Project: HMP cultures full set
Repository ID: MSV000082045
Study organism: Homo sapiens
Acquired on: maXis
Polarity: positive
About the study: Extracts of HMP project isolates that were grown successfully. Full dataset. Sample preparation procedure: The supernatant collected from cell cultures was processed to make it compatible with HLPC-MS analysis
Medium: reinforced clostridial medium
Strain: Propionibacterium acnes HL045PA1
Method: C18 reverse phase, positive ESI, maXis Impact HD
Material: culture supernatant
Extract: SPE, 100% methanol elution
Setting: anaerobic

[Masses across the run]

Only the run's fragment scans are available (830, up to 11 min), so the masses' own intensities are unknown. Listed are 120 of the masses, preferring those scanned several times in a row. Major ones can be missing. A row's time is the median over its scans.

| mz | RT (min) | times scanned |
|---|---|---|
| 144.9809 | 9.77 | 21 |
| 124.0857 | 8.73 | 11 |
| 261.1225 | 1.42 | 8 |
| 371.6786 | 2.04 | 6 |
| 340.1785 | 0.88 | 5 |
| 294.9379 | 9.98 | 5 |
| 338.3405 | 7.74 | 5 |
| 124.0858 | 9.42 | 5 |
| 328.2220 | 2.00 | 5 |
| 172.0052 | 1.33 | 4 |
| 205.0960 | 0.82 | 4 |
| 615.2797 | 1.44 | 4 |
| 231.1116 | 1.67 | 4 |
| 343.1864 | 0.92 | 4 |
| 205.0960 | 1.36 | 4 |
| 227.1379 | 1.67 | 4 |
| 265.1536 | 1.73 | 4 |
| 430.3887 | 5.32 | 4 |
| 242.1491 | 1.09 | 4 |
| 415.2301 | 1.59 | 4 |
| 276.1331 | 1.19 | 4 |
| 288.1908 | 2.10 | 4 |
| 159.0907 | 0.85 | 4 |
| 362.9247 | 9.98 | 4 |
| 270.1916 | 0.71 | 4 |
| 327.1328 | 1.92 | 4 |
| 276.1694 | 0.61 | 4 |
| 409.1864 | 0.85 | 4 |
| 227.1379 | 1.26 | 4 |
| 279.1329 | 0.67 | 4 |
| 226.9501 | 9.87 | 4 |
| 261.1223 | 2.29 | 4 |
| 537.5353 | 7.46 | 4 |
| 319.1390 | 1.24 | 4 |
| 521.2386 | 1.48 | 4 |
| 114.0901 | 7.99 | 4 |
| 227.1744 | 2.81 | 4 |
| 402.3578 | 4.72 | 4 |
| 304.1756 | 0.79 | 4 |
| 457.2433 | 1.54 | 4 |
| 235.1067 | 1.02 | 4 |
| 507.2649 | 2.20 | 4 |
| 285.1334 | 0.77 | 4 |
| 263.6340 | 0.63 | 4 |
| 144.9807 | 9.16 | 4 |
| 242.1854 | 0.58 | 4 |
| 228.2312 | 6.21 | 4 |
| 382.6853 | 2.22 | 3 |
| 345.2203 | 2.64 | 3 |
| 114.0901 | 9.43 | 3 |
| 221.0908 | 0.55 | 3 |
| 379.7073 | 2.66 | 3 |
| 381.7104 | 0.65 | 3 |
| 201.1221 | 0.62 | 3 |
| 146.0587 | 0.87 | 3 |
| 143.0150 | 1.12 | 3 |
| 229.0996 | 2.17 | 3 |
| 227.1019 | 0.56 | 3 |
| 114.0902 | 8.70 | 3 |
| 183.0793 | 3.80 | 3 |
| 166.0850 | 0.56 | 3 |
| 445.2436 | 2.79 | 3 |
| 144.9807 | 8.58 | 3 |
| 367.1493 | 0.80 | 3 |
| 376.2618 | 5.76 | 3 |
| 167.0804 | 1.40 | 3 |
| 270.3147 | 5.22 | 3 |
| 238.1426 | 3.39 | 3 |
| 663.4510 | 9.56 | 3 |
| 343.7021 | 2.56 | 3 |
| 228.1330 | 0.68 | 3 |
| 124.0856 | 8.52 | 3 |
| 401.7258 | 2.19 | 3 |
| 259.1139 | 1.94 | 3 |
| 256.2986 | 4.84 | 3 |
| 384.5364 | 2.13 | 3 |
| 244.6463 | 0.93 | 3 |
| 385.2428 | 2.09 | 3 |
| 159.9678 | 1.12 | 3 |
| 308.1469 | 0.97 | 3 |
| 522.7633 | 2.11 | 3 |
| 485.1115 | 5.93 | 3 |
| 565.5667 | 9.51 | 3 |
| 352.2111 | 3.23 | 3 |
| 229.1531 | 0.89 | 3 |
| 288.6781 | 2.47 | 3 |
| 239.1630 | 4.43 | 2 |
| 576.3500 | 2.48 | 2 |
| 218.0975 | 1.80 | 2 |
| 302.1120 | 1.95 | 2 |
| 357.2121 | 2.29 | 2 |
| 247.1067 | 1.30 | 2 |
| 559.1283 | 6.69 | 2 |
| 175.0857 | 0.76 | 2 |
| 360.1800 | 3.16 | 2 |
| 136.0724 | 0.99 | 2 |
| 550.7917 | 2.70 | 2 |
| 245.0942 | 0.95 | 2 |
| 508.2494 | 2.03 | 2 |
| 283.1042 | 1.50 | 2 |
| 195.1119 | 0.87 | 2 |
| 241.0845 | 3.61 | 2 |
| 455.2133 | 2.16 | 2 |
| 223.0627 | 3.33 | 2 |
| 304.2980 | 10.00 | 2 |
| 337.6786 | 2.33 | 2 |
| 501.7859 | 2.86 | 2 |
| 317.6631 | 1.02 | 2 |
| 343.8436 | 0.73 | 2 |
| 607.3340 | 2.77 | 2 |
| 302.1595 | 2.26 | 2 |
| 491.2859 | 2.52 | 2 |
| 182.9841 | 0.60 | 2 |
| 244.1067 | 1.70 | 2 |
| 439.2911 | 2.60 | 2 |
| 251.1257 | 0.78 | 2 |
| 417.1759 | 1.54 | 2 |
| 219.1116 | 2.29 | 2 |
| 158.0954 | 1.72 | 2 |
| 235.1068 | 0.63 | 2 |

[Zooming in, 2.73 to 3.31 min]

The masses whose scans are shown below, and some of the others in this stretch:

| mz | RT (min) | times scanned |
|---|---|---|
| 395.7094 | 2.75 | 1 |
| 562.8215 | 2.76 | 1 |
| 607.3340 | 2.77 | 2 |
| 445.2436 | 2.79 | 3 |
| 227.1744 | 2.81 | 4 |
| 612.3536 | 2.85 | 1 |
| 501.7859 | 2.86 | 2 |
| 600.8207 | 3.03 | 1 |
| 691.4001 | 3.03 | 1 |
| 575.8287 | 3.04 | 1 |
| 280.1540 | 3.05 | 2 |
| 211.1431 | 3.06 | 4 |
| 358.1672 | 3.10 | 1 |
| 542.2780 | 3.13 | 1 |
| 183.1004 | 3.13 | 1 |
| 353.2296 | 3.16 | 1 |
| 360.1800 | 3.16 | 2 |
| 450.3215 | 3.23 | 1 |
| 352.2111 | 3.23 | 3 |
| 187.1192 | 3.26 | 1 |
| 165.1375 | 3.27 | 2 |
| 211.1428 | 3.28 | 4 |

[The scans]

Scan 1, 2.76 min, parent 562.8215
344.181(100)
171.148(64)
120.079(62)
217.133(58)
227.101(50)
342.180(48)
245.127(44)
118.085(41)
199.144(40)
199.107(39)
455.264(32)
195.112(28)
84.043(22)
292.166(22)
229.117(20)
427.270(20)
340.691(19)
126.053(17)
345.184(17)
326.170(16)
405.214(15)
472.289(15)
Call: Low-mass fragments fit 118.085 C5H12NO2+.

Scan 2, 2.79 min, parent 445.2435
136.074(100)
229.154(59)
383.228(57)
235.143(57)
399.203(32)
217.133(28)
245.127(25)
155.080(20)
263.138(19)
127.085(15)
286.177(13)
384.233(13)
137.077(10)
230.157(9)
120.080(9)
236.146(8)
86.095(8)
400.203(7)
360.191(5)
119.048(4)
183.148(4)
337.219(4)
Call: Low-mass fragments fit 120.080 C8H10N+, 86.095 C5H12N+.

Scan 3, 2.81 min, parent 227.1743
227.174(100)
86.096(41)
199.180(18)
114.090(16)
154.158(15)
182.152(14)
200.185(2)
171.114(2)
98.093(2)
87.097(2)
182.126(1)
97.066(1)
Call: Tentatively Cyclo(L-leucyl-leucyl), CC(C)CC1NC(=O)C(CC(C)C)NC1=O or a related isomer (C12H22N2O2, [M+H]+). Likely class: Carboxylic acids and derivatives.
Peak formulas, by exact mass:
- 86.096 C5H12N+
- 114.090 C6H12NO+
- 154.158 C10H20N+
- 182.152 C11H20NO+
- 199.180 C11H23N2O+
- 227.174 C12H23N2O2+ precursor

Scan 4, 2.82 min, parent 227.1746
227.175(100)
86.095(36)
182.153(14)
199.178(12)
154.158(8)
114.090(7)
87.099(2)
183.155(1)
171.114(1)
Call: Tentatively Cyclo(L-leucyl-leucyl), CC(C)CC1NC(=O)C(CC(C)C)NC1=O or a related isomer (C12H22N2O2, [M+H]+). Likely class: Carboxylic acids and derivatives.
Peak formulas, by exact mass:
- 86.095 C5H12N+
- 114.090 C6H12NO+
- 154.158 C10H20N+
- 182.153 C11H20NO+
- 199.178 C11H23N2O+
- 227.175 C12H23N2O2+ precursor

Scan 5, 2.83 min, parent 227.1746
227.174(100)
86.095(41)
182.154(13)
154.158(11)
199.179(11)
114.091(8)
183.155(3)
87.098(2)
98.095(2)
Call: Tentatively Cyclo(L-leucyl-leucyl), CC(C)CC1NC(=O)C(CC(C)C)NC1=O or a related isomer (C12H22N2O2, [M+H]+). Likely class: Carboxylic acids and derivatives.
Peak formulas, by exact mass:
- 86.095 C5H12N+
- 114.091 C6H12NO+
- 154.158 C10H20N+
- 182.154 C11H20NO+
- 199.179 C11H23N2O+
- 227.174 C12H23N2O2+ precursor

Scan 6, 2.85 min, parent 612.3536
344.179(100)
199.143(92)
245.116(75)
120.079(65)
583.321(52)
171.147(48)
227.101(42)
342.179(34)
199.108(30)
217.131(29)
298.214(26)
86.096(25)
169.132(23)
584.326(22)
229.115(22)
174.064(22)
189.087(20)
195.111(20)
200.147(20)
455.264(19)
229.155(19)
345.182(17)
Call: Low-mass fragments fit 86.096 C5H12N+. Possible markers: 86.096 (leucine or isoleucine immonium).

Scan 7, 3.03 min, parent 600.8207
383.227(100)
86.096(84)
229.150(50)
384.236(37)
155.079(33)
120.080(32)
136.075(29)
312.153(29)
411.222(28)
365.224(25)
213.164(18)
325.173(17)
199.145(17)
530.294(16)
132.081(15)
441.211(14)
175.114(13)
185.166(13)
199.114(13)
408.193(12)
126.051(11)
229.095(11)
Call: Low-mass fragments fit 132.081 C9H10N+, 120.080 C8H10N+, 86.096 C5H12N+. Possible markers: 120.080 (phenylalanine immonium), 86.096 (leucine or isoleucine immonium).

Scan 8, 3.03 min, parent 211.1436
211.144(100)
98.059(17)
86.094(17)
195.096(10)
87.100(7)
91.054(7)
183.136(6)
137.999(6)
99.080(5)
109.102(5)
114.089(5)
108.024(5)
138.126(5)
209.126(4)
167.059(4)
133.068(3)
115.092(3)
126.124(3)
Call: Likely formula C11H18N2O2 ([M+H]+, ion C11H19N2O2+).

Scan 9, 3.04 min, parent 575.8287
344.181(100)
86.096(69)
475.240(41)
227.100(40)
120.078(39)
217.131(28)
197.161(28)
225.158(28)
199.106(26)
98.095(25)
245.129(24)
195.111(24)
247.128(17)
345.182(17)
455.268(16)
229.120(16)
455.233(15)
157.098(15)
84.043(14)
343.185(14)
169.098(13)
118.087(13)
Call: Low-mass fragments fit 118.087 C5H12NO2+, 98.095 C6H12N+, 86.096 C5H12N+. Possible markers: 86.096 (leucine or isoleucine immonium).

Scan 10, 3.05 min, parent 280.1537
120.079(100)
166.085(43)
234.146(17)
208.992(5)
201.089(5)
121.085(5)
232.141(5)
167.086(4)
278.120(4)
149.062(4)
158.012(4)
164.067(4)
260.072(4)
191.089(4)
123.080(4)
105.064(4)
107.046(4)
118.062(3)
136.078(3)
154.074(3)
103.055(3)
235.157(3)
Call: Ion formula C15H22NO4+; adduct and structure open. A better scan would help confirm this.
Peak formulas, by exact mass:
- 120.079 C8H10N+
- 166.085 C9H12NO2+

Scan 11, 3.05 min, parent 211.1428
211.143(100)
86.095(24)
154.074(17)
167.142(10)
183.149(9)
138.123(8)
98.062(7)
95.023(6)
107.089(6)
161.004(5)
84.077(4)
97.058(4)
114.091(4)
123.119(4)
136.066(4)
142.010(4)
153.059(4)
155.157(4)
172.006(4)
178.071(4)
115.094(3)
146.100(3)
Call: Best ion formula, uncertain: C11H19N2O2+.

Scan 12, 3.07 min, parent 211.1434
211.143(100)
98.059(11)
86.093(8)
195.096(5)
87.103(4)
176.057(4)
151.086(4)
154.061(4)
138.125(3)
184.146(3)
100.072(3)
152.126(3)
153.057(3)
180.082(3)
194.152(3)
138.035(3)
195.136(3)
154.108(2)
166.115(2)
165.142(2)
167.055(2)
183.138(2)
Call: Likely formula C11H18N2O2 ([M+H]+, ion C11H19N2O2+).

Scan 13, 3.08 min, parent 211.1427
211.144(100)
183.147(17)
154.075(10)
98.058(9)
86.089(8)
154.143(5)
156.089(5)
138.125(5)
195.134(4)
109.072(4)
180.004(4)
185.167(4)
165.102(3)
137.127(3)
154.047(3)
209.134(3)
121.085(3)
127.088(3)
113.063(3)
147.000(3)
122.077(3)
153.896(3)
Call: Best ion formula, uncertain: C11H19N2O2+. A better scan would help confirm this.

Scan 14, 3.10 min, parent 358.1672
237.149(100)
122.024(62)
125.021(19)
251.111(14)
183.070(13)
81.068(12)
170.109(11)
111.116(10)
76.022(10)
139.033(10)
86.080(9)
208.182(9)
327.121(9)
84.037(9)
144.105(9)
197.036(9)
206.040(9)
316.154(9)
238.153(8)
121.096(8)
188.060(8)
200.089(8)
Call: Low-mass fragments fit 121.096 C4H13N2O2+, 111.116 C8H15+.

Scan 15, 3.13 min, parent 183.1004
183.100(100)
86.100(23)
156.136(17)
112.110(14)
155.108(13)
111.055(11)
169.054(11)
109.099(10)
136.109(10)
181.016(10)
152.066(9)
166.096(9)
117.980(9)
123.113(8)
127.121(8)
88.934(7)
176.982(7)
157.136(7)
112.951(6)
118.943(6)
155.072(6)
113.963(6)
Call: Mass differences fit C2H2O3 to 109.099. Low-mass fragments fit 111.055 C5H7N2O+.

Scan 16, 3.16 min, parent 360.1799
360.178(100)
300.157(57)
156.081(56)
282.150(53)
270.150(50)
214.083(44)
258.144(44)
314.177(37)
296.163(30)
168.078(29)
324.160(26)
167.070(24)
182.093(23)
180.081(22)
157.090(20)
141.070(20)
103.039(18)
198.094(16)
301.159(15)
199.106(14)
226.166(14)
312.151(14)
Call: Likely formula C20H25NO5 ([M+H]+, ion C20H26NO5+).
Peak formulas, by exact mass:
- 103.039 C4H7O3+
- 141.070 C11H9+
- 156.081 C11H10N+
- 167.070 C9H11O3+
- 168.078 C9H12O3+•
- 180.081 C13H10N+
- 182.093 C10H14O3+•
- 214.083 C10H14O5+•
- 270.150 C17H20NO2+
- 282.150 C18H20NO2+
- 296.163 C19H22NO2+
- 300.157 C18H22NO3+
- 324.160 C20H22NO3+
- 360.178 C20H26NO5+ precursor

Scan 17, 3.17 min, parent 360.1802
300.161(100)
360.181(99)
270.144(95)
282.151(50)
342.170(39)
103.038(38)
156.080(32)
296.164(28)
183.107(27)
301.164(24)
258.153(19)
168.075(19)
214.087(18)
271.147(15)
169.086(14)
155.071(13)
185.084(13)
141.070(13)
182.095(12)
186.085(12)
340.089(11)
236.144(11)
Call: Likely formula C20H25NO5 ([M+H]+, ion C20H26NO5+).
Peak formulas, by exact mass:
- 103.038 C4H7O3+
- 141.070 C11H9+
- 155.071 C11H9N+•
- 156.080 C11H10N+
- 169.086 C9H13O3+
- 182.095 C13H12N+
- 185.084 C12H11NO+•
- 214.087 C13H12NO2+
- 236.144 C17H18N+
- 270.144 C14H22O5+•
- 296.164 C19H22NO2+
- 300.161 C18H22NO3+
- 342.170 C20H24NO4+
- 360.181 C20H26NO5+ precursor

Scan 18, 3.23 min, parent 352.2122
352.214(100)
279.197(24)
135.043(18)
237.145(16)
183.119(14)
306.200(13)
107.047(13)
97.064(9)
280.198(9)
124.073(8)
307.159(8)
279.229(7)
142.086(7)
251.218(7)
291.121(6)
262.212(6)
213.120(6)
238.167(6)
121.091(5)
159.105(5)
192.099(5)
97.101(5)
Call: Best ion formula, uncertain: C19H30NO5+.

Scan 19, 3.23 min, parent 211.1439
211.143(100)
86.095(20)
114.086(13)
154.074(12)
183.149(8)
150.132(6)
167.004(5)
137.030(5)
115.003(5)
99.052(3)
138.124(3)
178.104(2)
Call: Ion formula C11H19N2O2+; adduct and structure open.

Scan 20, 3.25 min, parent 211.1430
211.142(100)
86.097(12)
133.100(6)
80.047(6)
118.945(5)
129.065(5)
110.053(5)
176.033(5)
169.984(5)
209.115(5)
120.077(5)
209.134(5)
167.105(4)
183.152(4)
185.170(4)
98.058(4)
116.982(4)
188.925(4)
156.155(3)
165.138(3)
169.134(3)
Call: Ion formula C11H19N2O2+; adduct and structure open. A better scan would help confirm this.

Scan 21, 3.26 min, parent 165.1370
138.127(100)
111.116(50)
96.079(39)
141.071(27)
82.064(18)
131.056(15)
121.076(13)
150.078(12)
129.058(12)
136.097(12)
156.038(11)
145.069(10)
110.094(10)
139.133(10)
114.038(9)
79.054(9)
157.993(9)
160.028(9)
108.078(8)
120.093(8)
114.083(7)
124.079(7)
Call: Low-mass fragments fit 138.127 C9H16N+, 136.097 C5H14NO3+, 121.076 C7H9N2+, 111.116 C8H15+, 79.054 C6H7+.

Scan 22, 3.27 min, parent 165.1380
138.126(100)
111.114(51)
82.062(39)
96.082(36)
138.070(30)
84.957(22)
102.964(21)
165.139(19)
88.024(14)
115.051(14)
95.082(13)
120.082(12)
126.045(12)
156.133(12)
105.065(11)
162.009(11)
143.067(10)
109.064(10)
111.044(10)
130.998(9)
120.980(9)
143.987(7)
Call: Best ion formula, uncertain: C10H17N2+. A better scan would help confirm this. Some main peaks are unassigned, so the spectrum may be mixed.

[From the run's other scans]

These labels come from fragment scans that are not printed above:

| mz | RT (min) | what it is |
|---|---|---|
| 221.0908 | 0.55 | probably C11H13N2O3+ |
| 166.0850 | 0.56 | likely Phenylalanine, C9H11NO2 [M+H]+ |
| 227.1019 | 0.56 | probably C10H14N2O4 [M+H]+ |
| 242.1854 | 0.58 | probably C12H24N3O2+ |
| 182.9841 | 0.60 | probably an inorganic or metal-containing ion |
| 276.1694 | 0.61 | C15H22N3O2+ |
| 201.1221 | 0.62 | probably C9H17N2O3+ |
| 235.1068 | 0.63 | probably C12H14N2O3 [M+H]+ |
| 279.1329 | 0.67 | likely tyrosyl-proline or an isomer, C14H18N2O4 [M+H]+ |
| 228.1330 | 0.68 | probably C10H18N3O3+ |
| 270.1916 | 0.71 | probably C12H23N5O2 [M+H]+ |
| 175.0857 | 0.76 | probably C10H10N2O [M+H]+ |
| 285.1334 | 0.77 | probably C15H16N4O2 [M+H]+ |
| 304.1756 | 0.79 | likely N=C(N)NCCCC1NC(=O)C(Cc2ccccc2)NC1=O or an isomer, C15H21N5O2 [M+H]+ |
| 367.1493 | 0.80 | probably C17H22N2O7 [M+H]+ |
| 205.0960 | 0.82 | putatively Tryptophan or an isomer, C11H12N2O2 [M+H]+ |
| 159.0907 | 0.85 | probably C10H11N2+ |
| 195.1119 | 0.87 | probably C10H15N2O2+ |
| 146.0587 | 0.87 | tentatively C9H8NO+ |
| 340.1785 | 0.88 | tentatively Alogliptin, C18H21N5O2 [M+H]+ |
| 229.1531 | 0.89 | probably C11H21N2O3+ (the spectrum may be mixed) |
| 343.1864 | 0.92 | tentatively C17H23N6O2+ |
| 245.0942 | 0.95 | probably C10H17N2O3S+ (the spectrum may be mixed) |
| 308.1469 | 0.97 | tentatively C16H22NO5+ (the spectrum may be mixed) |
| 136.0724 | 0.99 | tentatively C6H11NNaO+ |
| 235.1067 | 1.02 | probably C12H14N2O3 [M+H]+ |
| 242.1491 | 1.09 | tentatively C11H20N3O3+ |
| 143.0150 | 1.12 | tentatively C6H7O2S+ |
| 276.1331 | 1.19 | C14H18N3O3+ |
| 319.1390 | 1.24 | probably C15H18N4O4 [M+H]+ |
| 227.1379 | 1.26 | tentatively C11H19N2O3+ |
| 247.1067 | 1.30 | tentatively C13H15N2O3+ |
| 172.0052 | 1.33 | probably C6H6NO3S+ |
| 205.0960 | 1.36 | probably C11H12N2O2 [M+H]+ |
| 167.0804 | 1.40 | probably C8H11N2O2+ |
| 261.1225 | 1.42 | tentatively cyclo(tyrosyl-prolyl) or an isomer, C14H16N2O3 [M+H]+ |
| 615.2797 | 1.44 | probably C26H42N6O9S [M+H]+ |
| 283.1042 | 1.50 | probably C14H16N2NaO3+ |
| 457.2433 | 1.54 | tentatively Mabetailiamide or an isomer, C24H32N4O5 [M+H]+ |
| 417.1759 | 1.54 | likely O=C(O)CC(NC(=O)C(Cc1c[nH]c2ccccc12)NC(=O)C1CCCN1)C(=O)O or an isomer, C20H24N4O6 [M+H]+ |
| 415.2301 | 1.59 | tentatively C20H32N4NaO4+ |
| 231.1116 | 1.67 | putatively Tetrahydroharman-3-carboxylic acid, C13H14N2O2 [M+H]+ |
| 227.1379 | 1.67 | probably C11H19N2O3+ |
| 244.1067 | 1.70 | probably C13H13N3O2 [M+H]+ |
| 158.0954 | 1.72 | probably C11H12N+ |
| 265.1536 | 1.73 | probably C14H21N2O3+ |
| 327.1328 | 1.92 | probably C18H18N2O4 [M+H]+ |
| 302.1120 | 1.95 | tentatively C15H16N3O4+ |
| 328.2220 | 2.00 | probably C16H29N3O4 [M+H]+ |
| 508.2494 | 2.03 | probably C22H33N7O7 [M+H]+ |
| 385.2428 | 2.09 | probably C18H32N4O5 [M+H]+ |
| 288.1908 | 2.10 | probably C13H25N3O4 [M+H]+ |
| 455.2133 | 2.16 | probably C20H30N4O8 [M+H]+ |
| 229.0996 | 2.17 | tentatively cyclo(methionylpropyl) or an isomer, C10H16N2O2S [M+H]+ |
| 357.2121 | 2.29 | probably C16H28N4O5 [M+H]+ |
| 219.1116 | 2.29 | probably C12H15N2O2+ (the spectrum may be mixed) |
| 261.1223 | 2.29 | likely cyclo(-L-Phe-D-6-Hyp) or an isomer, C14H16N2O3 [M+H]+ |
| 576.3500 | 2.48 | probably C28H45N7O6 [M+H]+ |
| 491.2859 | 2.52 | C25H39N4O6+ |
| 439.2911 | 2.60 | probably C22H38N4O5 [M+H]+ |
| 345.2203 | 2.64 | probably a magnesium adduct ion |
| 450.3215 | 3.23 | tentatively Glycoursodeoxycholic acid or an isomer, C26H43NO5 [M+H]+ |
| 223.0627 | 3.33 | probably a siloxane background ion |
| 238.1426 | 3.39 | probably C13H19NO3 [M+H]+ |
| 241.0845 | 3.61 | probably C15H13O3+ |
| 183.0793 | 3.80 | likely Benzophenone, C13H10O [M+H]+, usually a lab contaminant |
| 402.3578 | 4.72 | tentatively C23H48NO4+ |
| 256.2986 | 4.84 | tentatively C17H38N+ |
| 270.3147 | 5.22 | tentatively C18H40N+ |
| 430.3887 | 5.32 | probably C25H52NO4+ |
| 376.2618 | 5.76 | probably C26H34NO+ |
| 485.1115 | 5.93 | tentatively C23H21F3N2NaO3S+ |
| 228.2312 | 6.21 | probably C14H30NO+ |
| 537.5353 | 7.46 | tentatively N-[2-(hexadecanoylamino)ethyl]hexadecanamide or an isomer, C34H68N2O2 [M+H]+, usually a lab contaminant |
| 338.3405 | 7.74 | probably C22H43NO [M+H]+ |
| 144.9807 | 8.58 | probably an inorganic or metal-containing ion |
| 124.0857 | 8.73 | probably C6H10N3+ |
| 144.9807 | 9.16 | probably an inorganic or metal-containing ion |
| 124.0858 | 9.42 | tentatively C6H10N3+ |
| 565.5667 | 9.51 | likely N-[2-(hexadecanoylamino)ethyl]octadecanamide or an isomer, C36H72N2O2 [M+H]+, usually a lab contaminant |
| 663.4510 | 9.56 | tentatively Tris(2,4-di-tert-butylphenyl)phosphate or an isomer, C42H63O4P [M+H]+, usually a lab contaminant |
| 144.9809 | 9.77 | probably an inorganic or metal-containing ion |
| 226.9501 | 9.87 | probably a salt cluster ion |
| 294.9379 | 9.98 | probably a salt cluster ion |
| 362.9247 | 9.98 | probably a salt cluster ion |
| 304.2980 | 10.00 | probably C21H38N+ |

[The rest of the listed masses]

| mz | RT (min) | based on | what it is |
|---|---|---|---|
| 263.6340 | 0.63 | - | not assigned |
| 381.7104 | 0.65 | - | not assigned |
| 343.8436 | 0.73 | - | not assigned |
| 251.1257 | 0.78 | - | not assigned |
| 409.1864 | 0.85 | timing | probably [2M+H]+ of the molecule that gives 205.0960 (putatively Tryptophan or an isomer) |
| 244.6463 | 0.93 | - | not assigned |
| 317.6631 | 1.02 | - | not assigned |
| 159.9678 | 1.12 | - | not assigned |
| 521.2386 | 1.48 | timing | probably [2M+H]+ of the molecule that gives 261.1225 (tentatively cyclo(tyrosyl-prolyl) or an isomer) |
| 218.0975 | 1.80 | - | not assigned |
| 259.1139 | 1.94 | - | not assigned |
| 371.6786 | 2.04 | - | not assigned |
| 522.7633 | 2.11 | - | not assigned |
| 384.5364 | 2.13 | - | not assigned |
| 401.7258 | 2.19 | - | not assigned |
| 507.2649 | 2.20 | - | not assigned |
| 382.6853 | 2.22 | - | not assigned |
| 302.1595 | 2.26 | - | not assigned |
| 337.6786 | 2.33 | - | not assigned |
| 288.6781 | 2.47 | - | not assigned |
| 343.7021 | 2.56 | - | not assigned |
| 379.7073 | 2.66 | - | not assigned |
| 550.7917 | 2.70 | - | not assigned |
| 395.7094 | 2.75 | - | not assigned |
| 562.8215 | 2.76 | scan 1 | not assigned |
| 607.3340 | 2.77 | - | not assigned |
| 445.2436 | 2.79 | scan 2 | not assigned |
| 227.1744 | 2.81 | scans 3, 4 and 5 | tentatively Cyclo(L-leucyl-leucyl) or an isomer, C12H22N2O2 [M+H]+ |
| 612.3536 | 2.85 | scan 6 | not assigned |
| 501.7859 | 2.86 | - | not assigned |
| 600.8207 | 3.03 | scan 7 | not assigned |
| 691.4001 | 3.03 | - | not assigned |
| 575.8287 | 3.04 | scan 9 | not assigned |
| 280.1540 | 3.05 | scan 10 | probably C15H22NO4+ |
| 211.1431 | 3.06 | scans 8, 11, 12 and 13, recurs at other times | probably C11H18N2O2 [M+H]+ (perhaps background, or a peak's tail) |
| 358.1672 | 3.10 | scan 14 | not assigned |
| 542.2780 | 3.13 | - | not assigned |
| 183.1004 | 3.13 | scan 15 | not assigned |
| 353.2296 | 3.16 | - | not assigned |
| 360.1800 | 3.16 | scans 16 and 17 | probably C20H25NO5 [M+H]+ |
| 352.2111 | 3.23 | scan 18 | tentatively C19H30NO5+ |
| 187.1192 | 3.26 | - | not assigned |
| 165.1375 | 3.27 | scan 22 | tentatively C10H17N2+ (the spectrum may be mixed) |
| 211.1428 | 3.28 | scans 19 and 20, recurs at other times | probably C11H19N2O2+ (perhaps background, or a peak's tail) |
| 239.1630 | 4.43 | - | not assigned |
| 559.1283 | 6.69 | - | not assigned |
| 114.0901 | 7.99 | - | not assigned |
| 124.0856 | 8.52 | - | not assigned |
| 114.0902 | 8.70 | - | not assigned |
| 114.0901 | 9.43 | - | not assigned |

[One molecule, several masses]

- At 0.82 min, 2 masses probably come from one molecule, putatively Tryptophan or an isomer (C11H12N2O2): 205.0960 [M+H]+ and 409.1864 [2M+H]+.
- At 1.42 min, 2 masses probably come from one molecule, tentatively cyclo(tyrosyl-prolyl) or an isomer (C14H16N2O3): 261.1225 [M+H]+ and 521.2386 [2M+H]+.